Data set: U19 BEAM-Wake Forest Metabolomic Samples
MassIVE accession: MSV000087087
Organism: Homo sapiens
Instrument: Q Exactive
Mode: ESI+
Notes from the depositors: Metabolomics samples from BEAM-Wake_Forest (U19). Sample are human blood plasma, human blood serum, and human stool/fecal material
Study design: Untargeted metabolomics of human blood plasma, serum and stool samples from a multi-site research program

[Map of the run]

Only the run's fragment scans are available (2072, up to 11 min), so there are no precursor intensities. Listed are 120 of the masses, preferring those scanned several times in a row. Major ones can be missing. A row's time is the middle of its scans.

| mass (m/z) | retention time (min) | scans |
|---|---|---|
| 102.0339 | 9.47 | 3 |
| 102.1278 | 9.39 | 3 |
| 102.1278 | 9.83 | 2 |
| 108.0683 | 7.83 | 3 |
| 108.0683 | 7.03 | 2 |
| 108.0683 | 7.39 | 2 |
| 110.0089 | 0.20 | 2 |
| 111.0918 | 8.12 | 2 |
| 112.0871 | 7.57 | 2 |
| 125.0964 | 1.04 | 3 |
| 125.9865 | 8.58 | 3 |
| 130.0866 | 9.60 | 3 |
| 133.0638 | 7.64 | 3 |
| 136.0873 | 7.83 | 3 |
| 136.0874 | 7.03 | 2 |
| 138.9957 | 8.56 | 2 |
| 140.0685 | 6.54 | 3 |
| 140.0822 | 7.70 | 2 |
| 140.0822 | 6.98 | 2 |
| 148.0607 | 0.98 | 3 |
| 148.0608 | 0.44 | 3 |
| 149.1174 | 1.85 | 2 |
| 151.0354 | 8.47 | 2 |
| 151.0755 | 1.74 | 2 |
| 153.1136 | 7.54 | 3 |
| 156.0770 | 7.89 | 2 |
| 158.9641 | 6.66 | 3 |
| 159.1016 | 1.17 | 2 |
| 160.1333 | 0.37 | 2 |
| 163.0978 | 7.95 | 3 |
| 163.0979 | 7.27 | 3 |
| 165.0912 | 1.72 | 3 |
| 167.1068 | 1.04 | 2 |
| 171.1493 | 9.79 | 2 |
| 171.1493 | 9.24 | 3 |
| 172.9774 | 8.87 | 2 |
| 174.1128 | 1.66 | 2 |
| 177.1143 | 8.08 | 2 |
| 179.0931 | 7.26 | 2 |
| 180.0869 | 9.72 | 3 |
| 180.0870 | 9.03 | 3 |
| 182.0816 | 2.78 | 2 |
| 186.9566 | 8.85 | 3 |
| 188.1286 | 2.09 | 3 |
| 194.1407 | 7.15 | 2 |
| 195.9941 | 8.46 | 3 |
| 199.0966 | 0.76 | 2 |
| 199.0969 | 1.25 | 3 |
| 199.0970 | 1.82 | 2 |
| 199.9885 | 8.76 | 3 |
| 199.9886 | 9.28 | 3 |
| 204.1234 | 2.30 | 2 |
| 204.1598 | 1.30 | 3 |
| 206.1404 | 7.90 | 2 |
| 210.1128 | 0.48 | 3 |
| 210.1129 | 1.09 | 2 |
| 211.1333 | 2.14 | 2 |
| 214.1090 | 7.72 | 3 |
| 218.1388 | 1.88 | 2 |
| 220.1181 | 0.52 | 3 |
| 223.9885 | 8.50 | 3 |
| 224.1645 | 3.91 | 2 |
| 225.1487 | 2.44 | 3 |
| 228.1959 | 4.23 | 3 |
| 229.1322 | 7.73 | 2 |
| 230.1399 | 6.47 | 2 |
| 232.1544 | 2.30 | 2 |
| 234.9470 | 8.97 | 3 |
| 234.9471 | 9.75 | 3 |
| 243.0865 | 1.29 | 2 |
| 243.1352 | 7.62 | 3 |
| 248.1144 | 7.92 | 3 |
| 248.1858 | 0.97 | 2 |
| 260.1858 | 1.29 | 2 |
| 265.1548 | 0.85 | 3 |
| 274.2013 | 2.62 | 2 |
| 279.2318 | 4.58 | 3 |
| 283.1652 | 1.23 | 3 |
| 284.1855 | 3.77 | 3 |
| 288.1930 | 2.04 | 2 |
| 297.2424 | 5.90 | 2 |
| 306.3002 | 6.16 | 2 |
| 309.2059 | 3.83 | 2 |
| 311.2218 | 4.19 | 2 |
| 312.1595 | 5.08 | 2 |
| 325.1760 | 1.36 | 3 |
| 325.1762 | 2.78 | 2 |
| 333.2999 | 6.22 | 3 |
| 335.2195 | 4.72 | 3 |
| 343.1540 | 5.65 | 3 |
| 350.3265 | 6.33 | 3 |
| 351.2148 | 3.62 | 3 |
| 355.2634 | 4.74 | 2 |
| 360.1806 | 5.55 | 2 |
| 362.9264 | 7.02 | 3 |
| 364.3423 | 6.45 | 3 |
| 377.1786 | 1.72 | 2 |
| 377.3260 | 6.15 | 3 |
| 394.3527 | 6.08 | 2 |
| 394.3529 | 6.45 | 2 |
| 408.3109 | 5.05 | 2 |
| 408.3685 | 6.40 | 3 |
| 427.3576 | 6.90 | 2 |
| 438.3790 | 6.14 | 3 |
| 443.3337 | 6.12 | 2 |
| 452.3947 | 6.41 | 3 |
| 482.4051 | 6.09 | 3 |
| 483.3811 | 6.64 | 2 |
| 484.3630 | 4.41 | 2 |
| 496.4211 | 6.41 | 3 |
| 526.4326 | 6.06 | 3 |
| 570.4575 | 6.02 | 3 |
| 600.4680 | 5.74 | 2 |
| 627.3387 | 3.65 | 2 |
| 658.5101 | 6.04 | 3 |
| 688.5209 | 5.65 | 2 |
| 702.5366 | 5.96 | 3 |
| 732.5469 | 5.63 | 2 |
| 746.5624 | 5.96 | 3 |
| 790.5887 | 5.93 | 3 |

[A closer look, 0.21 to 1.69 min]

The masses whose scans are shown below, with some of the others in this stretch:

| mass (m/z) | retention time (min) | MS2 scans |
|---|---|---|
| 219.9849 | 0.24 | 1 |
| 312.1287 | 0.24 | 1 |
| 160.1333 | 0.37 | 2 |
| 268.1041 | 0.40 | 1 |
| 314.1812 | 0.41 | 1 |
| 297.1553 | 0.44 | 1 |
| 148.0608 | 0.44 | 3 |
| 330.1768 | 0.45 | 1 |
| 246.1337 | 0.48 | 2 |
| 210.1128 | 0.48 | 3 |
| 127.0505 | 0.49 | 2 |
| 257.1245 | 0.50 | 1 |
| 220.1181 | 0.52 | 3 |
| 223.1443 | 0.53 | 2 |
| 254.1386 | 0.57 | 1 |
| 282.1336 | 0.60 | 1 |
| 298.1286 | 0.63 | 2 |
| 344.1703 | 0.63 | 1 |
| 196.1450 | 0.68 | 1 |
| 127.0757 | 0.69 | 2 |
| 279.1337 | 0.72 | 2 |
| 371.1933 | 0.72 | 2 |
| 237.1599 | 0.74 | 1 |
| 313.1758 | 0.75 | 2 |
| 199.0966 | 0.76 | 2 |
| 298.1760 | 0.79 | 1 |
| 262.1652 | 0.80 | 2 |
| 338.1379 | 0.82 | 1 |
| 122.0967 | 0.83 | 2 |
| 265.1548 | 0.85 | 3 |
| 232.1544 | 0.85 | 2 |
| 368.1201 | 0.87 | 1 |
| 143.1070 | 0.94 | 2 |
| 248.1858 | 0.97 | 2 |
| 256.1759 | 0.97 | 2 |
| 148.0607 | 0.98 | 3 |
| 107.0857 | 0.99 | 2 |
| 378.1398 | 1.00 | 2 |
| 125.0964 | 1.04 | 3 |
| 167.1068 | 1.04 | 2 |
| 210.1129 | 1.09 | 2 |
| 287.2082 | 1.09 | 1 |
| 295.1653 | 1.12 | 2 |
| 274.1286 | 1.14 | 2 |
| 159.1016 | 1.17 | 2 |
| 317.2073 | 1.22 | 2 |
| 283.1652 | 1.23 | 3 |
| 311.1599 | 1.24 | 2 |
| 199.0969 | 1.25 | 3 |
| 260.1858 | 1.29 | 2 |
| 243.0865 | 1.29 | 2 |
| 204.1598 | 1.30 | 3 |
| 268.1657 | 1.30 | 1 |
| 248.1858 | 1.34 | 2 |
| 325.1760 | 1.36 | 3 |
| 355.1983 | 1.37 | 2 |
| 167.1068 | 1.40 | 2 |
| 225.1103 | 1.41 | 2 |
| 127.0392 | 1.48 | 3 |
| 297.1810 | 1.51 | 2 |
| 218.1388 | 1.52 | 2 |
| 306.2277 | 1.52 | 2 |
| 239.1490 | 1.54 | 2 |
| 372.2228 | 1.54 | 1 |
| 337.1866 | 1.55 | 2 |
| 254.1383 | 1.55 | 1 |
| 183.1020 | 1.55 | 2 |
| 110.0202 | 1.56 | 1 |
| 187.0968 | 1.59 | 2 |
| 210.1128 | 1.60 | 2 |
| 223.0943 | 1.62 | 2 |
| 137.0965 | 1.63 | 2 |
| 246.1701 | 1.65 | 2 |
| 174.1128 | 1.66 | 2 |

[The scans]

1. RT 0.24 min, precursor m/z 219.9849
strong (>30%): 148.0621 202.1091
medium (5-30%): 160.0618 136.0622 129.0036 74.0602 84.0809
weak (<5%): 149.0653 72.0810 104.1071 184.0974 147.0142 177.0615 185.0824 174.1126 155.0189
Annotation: No annotation.

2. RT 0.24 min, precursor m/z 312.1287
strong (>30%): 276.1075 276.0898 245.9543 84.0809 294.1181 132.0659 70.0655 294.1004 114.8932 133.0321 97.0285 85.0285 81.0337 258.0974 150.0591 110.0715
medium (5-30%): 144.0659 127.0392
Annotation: Losses from the precursor: H2O to 294.1181, 2 H2O to 276.1075, 3 H2O to 258.0974, C6H12O6 to 132.0659. Low-mass fragments fit 144.0659 C6H10NO3+, 132.0659 C5H10NO3+, 110.0715 C5H8N3+, 97.0285 C5H5O2+, 85.0285 C4H5O2+, 84.0809 C5H10N+, 81.0337 C5H5O+, 70.0655 C4H8N+. Commonly read as 110.0715 (histidine immonium), 84.0809 (lysine or pipecolate immonium), 70.0655 (proline immonium), though other structures fit.

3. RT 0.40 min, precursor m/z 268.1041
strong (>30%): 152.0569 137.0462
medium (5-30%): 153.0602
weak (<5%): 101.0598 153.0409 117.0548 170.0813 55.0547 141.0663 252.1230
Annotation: Likely formula C10H13N5O4 ([M+H]+, ion C10H14N5O4+). Class: Purine nucleosides.
Assigned peaks: 101.0598 C5H9O2+; 117.0548 C5H9O3+; 137.0462 C5H5N4O+; 152.0569 C5H6N5O+; 153.0409 C5H5N4O2+
Possible structures for C10H13N5O4 [M+H]+ (probability): 2'-Deoxyguanosine, N=c1nc(O)c2ncn(C3CC(O)C(CO)O3)c2[nH]1, p=0.14; something else, p=0.86

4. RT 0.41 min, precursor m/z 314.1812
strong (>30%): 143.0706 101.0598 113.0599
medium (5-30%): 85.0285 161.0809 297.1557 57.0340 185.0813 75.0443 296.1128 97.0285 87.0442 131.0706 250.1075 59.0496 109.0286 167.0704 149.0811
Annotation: Ion formula probably C12H28NO8+.
Assigned peaks: 57.0340 C3H5O+; 59.0496 C3H7O+; 75.0443 C3H7O2+; 85.0285 C4H5O2+; 87.0442 C4H7O2+; 97.0285 C5H5O2+; 101.0598 C5H9O2+; 109.0286 C6H5O2+; 113.0599 C6H9O2+; 131.0706 C6H11O3+; 143.0706 C7H11O3+; 149.0811 C6H13O4+; 161.0809 C7H13O4+; 167.0704 C9H11O3+; 185.0813 C9H13O4+; 297.1557 C12H25O8+ (NH3 lost)

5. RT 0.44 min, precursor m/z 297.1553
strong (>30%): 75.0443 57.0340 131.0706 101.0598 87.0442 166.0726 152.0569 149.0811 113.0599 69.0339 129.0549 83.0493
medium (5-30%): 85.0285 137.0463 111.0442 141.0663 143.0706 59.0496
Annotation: Low-mass fragments fit 149.0811 C6H13O4+, 141.0663 C6H9N2O2+, 137.0463 C5H5N4O+, 131.0706 C6H11O3+, 101.0598 C5H9O2+, 87.0442 C4H7O2+, 85.0285 C4H5O2+, 83.0493 C5H7O+, 75.0443 C3H7O2+, 69.0339 C4H5O+, 59.0496 C3H7O+, 57.0340 C3H5O+.

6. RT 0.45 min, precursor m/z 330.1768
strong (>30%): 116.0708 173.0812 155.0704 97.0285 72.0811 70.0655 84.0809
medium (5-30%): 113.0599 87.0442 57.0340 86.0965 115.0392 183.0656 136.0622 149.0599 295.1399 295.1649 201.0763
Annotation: Composition C12H28NO9+; not identified further.
Assigned peaks: 57.0340 C3H5O+; 87.0442 C4H7O2+; 97.0285 C5H5O2+; 113.0599 C6H9O2+; 115.0392 C5H7O3+; 149.0599 C9H9O2+; 155.0704 C8H11O3+; 173.0812 C8H13O4+; 183.0656 C9H11O4+; 201.0763 C9H13O5+; 295.1399 C12H23O8+ (H2O + NH3 lost)

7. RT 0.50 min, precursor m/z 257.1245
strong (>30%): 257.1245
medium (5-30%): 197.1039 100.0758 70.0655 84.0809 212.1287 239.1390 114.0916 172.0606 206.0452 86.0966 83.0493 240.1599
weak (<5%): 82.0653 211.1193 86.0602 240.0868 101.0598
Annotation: Likely formula C10H16N4O4 ([M+H]+, ion C10H17N4O4+).
Assigned peaks: 70.0655 C4H8N+; 82.0653 C5H8N+; 83.0493 C5H7O+; 84.0809 C5H10N+; 86.0602 C4H8NO+; 86.0966 C5H12N+; 100.0758 C5H10NO+; 101.0598 C5H9O2+; 114.0916 C6H12NO+; 172.0606 C7H10NO4+ (C3H7N3 lost); 197.1039 C8H13N4O2+ (C2H4O2 lost); 211.1193 C9H15N4O2+ (CH2O2 lost); 257.1245 precursor

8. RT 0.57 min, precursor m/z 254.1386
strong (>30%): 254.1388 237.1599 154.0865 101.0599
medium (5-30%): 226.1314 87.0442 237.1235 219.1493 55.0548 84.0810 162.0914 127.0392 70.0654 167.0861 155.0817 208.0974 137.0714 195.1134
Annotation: Composition C13H20NO4+; not identified further. This ion alone may not settle the call.
Assigned peaks: 55.0548 C4H7+; 70.0654 C4H8N+; 84.0810 C5H10N+; 87.0442 C4H7O2+; 101.0599 C5H9O2+; 127.0392 C6H7O3+; 154.0865 C8H12NO2+; 162.0914 C10H12NO+ (C3H8O3 lost); 208.0974 C11H14NO3+ (C2H6O lost); 254.1388 precursor

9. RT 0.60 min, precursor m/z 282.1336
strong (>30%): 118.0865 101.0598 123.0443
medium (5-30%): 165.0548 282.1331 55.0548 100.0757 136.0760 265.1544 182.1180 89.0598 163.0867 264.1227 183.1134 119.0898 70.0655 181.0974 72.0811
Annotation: Ion formula probably C14H20NO5+.
Assigned peaks: 55.0548 C4H7+; 70.0655 C4H8N+; 72.0811 C4H10N+; 89.0598 C4H9O2+; 100.0757 C5H10NO+; 101.0598 C5H9O2+; 118.0865 C5H12NO2+; 123.0443 C7H7O2+; 136.0760 C8H10NO+; 165.0548 C9H9O3+; 182.1180 C10H16NO2+; 264.1227 C14H18NO4+ (H2O lost); 282.1331 precursor
Possible structures for C14H19NO5 [M+H]+ (probability): CC(C)C(NC(=O)CCc1ccc(O)c(O)c1)C(=O)O (in silico), p=0.11; something else, p=0.89

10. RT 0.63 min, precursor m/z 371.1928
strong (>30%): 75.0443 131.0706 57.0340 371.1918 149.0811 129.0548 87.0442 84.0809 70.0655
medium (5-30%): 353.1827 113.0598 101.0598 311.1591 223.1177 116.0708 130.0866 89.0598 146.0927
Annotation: Ion formula probably C16H27N4O6+.
Assigned peaks: 57.0340 C3H5O+; 70.0655 C4H8N+; 75.0443 C3H7O2+; 84.0809 C5H10N+; 87.0442 C4H7O2+; 89.0598 C4H9O2+; 101.0598 C5H9O2+; 113.0598 C6H9O2+; 116.0708 C5H10NO2+; 129.0548 C6H9O3+; 130.0866 C6H12NO2+; 131.0706 C6H11O3+; 146.0927 C5H12N3O2+; 149.0811 C6H13O4+; 223.1177 C9H19O6+; 353.1827 C16H25N4O5+ (H2O lost); 371.1918 precursor

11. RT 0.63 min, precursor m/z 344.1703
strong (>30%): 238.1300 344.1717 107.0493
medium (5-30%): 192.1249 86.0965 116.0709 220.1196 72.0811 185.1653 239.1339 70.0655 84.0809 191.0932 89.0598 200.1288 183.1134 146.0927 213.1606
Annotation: Ion formula probably C16H26NO7+. This ion alone may not settle the call.

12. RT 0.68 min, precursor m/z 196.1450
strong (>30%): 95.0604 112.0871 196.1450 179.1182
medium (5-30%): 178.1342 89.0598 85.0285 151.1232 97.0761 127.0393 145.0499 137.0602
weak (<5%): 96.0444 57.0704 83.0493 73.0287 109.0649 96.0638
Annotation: Likely formula C10H17N3O ([M+H]+, ion C10H18N3O+). Class: Fatty Acyls.
Assigned peaks: 57.0704 C4H9+; 83.0493 C5H7O+; 95.0604 C5H7N2+; 96.0444 C5H6NO+; 97.0761 C5H9N2+ (C5H9NO lost); 109.0649 C7H9O+ (C3H9N3 lost); 112.0871 C5H10N3+ (C5H8O lost); 151.1232 C9H15N2+ (CH3NO lost); 178.1342 C10H16N3+ (H2O lost); 179.1182 C10H15N2O+ (NH3 lost); 196.1450 precursor

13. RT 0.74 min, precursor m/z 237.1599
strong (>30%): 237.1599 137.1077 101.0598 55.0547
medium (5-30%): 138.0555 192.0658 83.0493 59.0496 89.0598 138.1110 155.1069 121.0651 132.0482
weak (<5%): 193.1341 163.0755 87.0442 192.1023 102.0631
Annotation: Ion formula probably C13H21N2O2+.
Assigned peaks: 55.0547 C4H7+; 59.0496 C3H7O+; 83.0493 C5H7O+; 87.0442 C4H7O2+; 101.0598 C5H9O2+; 121.0651 C8H9O+; 137.1077 C8H13N2+; 138.0555 C7H8NO2+ (C6H13N lost); 155.1069 C9H15O2+ (C4H6N2 lost); 163.0755 C10H11O2+ (C3H10N2 lost); 192.1023 C11H14NO2+ (C2H7N lost); 193.1341 C11H17N2O+ (C2H4O lost); 237.1599 precursor

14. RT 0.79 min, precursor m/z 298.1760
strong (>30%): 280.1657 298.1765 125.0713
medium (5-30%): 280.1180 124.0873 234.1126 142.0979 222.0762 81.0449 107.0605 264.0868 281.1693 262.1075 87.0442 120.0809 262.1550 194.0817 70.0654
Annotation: Likely formula C14H23N3O4 ([M+H]+, ion C14H24N3O4+).
Assigned peaks: 70.0654 C4H8N+; 81.0449 C4H5N2+; 87.0442 C4H7O2+; 107.0605 C6H7N2+; 120.0809 C8H10N+; 124.0873 C6H10N3+; 125.0713 C6H9N2O+; 142.0979 C6H12N3O+; 194.0817 C10H12NO3+; 234.1126 C13H16NO3+; 262.1550 C14H20N3O2+ (2 H2O lost); 280.1657 C14H22N3O3+ (H2O lost); 298.1765 precursor
Possible structures for C14H23N3O4 [M+H]+ (probability): O=C(O)CCCCCCC(=O)NC(CO)Cc1cnc[nH]1 (in silico), p=0.21; something else, p=0.79

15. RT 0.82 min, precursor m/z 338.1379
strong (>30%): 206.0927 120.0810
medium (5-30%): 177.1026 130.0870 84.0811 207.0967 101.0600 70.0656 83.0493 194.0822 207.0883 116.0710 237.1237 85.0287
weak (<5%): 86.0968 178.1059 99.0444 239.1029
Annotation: Low-mass fragments fit 120.0810 C8H10N+, 116.0710 C5H10NO2+, 101.0600 C5H9O2+, 85.0287 C4H5O2+, 84.0811 C5H10N+, 83.0493 C5H7O+, 70.0656 C4H8N+. Commonly read as 120.0810 (phenylalanine immonium), though other structures fit.

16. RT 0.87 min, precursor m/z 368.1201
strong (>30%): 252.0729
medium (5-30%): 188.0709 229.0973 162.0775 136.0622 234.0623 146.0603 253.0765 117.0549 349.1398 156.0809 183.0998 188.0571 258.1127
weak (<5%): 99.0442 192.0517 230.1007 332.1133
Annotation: Likely formula C14H17N5O7 ([M+H]+, ion C14H18N5O7+). Class: Purine nucleosides.
Assigned peaks: 99.0442 C5H7O2+; 117.0549 C5H9O3+; 136.0622 C5H6N5+; 146.0603 C9H8NO+; 156.0809 C11H10N+; 162.0775 C7H8N5+; 188.0571 C8H6N5O+; 188.0709 C11H10NO2+; 192.0517 C7H6N5O2+; 229.0973 C13H13N2O2+; 234.0623 C9H8N5O3+; 252.0729 C9H10N5O4+
Possible structures for C14H17N5O7 [M+H]+ (probability): O=C(O)CC(Nc1ncnc2c1ncn2C1CC(O)C(CO)O1)C(=O)O (in silico), p=0.21; something else, p=0.79

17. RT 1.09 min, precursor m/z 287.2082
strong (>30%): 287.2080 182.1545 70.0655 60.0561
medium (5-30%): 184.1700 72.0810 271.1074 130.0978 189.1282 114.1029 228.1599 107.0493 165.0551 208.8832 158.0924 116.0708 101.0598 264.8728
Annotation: Ion formula probably C13H27N4O3+.
Assigned peaks: 70.0655 C4H8N+; 72.0810 C4H10N+; 101.0598 C5H9O2+; 107.0493 C7H7O+; 114.1029 C5H12N3+; 116.0708 C5H10NO2+; 130.0978 C5H12N3O+; 158.0924 C6H12N3O2+; 182.1545 C11H20NO+; 184.1700 C11H22NO+; 228.1599 C12H22NO3+ (CH5N3 lost); 287.2080 precursor

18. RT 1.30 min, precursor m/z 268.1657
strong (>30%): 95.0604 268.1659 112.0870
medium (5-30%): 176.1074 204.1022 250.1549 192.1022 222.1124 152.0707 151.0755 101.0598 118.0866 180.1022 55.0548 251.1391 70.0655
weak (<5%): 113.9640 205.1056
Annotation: Likely formula C13H21N3O3 ([M+H]+, ion C13H22N3O3+). Class: Fatty Acyls.
Assigned peaks: 55.0548 C4H7+; 70.0655 C4H8N+; 95.0604 C5H7N2+; 101.0598 C5H9O2+; 112.0870 C5H10N3+; 118.0866 C5H12NO2+; 151.0755 C9H11O2+; 152.0707 C8H10NO2+; 176.1074 C11H14NO+ (C2H8N2O2 lost); 180.1022 C10H14NO2+ (C3H8N2O lost); 192.1022 C11H14NO2+ (C2H8N2O lost); 204.1022 C12H14NO2+; 222.1124 C12H16NO3+ (CH6N2 lost); 250.1549 C13H20N3O2+ (H2O lost); 251.1391 C13H19N2O3+ (NH3 lost); 268.1659 precursor
Possible structures for C13H21N3O3 [M+H]+ (probability): O=C(O)CCCCCCC(=O)NCCc1cnc[nH]1 (in silico), p=0.16; something else, p=0.84

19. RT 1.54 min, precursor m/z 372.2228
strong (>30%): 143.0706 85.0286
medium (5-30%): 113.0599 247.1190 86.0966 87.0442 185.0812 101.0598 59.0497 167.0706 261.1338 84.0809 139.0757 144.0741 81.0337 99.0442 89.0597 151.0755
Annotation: Ion formula probably C15H34NO9+.
Assigned peaks: 59.0497 C3H7O+; 81.0337 C5H5O+; 85.0286 C4H5O2+; 87.0442 C4H7O2+; 89.0597 C4H9O2+; 99.0442 C5H7O2+; 101.0598 C5H9O2+; 113.0599 C6H9O2+; 139.0757 C8H11O2+; 143.0706 C7H11O3+; 151.0755 C9H11O2+; 167.0706 C9H11O3+; 185.0812 C9H13O4+; 261.1338 C12H21O6+
Possible structures for C15H30O9 [M+NH4]+ (probability): CC(O)COCC1OC(O)C(OCC(C)O)C(OCC(C)O)C1O, p=0.14; something else, p=0.86

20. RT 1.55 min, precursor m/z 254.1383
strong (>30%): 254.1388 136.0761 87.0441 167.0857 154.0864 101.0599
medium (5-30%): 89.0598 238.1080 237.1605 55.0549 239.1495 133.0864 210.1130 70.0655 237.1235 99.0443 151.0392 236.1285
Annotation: Ion formula probably C13H20NO4+.
Assigned peaks: 55.0549 C4H7+; 70.0655 C4H8N+; 87.0441 C4H7O2+; 89.0598 C4H9O2+; 99.0443 C5H7O2+; 101.0599 C5H9O2+; 133.0864 C6H13O3+; 136.0761 C8H10NO+; 151.0392 C8H7O3+; 154.0864 C8H12NO2+; 210.1130 C11H16NO3+ (C2H4O lost); 236.1285 C13H18NO3+ (H2O lost); 238.1080 C12H16NO4+ (CH4 lost); 254.1388 precursor

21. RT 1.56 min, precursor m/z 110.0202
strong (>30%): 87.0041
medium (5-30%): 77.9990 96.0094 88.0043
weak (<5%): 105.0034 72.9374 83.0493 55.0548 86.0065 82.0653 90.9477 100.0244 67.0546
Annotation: Reads as inorganic or metal-containing ion. A better scan would help confirm this.

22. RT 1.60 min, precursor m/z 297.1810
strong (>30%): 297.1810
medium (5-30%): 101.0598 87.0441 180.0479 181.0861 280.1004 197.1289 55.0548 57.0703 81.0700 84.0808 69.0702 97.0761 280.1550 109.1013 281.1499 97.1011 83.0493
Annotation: Ion formula probably C15H25N2O4+.
Assigned peaks: 55.0548 C4H7+; 57.0703 C4H9+; 69.0702 C5H9+; 81.0700 C6H9+; 83.0493 C5H7O+; 84.0808 C5H10N+; 87.0441 C4H7O2+; 97.0761 C5H9N2+; 97.1011 C7H13+; 101.0598 C5H9O2+; 109.1013 C8H13+; 181.0861 C10H13O3+; 197.1289 C10H17N2O2+; 280.1550 C15H22NO4+ (NH3 lost); 281.1499 C14H21N2O4+ (CH4 lost); 297.1810 precursor

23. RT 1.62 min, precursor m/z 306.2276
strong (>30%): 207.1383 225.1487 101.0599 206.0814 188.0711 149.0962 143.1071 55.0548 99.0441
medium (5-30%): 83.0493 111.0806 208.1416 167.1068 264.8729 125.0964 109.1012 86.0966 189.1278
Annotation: Likely formula C15H28O5 ([M+NH4]+, ion C15H32NO5+).
Assigned peaks: 55.0548 C4H7+; 83.0493 C5H7O+; 99.0441 C5H7O2+; 101.0599 C5H9O2+; 109.1012 C8H13+; 111.0806 C7H11O+; 125.0964 C8H13O+; 143.1071 C8H15O2+; 149.0962 C10H13O+; 167.1068 C10H15O2+; 189.1278 C13H17O+; 207.1383 C13H19O2+; 225.1487 C13H21O3+

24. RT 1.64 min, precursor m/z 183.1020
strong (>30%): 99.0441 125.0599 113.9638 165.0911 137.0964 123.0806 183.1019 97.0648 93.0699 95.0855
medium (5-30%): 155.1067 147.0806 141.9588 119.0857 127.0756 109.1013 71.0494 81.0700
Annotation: Likely formula C10H14O3 ([M+H]+, ion C10H15O3+).
Assigned peaks: 71.0494 C4H7O+; 81.0700 C6H9+; 93.0699 C7H9+ (C3H6O3 lost); 95.0855 C7H11+ (C3H4O3 lost); 97.0648 C6H9O+ (C4H6O2 lost); 99.0441 C5H7O2+ (C5H8O lost); 109.1013 C8H13+ (C2H2O3 lost); 119.0857 C9H11+ (CH2O2 + H2O lost); 123.0806 C8H11O+ (C2H4O2 lost); 125.0599 C7H9O2+ (C3H6O lost); 127.0756 C7H11O2+ (C3H4O lost); 137.0964 C9H13O+ (CH2O2 lost); 147.0806 C10H11O+ (2 H2O lost); 155.1067 C9H15O2+ (CO lost); 165.0911 C10H13O2+ (H2O lost); 183.1019 precursor

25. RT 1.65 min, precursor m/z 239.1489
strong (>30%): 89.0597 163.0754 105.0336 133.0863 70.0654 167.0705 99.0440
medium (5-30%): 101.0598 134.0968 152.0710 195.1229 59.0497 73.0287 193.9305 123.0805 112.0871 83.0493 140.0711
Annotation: Low-mass fragments fit 152.0710 C8H10NO2+, 140.0711 C7H10NO2+, 134.0968 C9H12N+, 133.0863 C6H13O3+, 112.0871 C5H10N3+, 89.0597 C4H9O2+, 70.0654 C4H8N+, 59.0497 C3H7O+. Commonly read as 133.0863 (polyethylene glycol unit), 89.0597 (polyethylene glycol unit), 70.0654 (proline immonium), though other structures fit.

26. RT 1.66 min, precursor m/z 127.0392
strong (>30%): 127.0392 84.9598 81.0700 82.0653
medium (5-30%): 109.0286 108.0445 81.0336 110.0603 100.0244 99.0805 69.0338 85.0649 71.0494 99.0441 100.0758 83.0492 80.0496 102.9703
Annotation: Composition C6H7O3+; not identified further. A better scan would help confirm this. Much of the strong signal is not assigned to this ion.

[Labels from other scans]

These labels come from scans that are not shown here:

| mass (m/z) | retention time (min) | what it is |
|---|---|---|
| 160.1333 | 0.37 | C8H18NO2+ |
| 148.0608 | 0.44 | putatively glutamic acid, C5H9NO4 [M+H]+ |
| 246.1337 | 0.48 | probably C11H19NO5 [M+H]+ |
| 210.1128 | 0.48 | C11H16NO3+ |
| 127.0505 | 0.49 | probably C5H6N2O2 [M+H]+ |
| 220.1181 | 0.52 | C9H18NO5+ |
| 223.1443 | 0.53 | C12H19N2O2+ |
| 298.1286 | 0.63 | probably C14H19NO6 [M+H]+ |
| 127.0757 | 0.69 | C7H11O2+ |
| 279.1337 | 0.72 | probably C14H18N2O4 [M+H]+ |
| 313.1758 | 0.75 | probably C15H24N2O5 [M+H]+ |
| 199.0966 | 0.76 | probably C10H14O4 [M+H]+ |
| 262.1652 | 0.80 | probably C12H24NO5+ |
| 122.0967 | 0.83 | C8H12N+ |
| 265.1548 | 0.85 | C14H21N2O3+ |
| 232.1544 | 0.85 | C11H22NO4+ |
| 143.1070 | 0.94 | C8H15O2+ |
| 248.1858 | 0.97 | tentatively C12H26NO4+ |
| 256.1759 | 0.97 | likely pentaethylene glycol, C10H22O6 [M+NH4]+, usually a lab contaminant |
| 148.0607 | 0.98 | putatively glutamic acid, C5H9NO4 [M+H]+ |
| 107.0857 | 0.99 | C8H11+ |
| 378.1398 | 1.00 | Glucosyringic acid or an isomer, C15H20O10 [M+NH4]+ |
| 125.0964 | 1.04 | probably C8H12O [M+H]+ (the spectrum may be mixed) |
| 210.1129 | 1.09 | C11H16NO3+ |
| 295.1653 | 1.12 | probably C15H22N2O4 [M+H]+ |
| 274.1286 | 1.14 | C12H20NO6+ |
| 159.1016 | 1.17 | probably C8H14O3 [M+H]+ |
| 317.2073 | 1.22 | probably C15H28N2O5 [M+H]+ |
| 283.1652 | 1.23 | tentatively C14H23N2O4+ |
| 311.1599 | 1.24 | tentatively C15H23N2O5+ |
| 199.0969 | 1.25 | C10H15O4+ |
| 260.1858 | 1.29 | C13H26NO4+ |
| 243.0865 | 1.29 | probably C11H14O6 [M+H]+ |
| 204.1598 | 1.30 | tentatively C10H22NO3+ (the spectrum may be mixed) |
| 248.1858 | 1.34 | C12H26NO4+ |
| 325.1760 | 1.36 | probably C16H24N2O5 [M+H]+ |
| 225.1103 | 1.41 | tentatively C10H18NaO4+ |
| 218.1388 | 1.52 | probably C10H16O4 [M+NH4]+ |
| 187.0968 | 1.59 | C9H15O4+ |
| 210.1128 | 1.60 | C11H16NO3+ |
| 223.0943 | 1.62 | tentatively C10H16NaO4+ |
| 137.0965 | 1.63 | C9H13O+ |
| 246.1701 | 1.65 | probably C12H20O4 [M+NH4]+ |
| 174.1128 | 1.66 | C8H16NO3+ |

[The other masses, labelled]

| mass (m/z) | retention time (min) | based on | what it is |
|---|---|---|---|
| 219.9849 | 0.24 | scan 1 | no label |
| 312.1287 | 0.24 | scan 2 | no label |
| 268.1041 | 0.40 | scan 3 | probably C10H13N5O4 [M+H]+ |
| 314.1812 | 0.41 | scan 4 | tentatively C12H28NO8+ |
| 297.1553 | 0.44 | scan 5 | no label |
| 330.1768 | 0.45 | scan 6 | C12H28NO9+ |
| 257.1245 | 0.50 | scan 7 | probably C10H16N4O4 [M+H]+ |
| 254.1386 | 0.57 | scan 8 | probably C13H20NO4+ |
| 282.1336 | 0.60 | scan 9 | tentatively C14H20NO5+ |
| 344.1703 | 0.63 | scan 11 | tentatively C16H26NO7+ |
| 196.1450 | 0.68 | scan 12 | probably C10H17N3O [M+H]+ |
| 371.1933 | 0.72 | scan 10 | tentatively C16H27N4O6+ |
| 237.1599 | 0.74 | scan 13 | tentatively C13H21N2O2+ |
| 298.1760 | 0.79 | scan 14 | probably C14H23N3O4 [M+H]+ |
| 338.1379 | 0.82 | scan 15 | no label |
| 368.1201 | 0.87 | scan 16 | probably C14H17N5O7 [M+H]+ |
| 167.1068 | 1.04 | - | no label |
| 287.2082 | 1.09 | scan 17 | tentatively C13H27N4O3+ |
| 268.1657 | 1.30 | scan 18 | probably C13H21N3O3 [M+H]+ |
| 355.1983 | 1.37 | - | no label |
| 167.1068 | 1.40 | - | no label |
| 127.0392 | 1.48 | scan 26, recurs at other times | probably C6H7O3+ (the spectrum may be mixed) (perhaps background, or a peak's tail) |
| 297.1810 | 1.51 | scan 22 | tentatively C15H25N2O4+ |
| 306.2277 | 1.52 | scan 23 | probably C15H28O5 [M+NH4]+ |
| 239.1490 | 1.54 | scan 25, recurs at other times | no label (perhaps background, or a peak's tail) |
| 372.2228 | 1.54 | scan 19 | tentatively C15H34NO9+ |
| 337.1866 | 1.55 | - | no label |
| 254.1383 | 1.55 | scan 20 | tentatively C13H20NO4+ |
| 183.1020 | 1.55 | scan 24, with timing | probably [M+H-H2O]+ of the molecule that gives 218.1388 (C10H16O4) |
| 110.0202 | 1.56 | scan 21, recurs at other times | probably an inorganic or metal-containing ion (perhaps background, or a peak's tail) |

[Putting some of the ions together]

- At 1.52 min, 2 masses probably come from one molecule, C10H16O4: 218.1388 [M+NH4]+ and 183.1020 [M+H-H2O]+.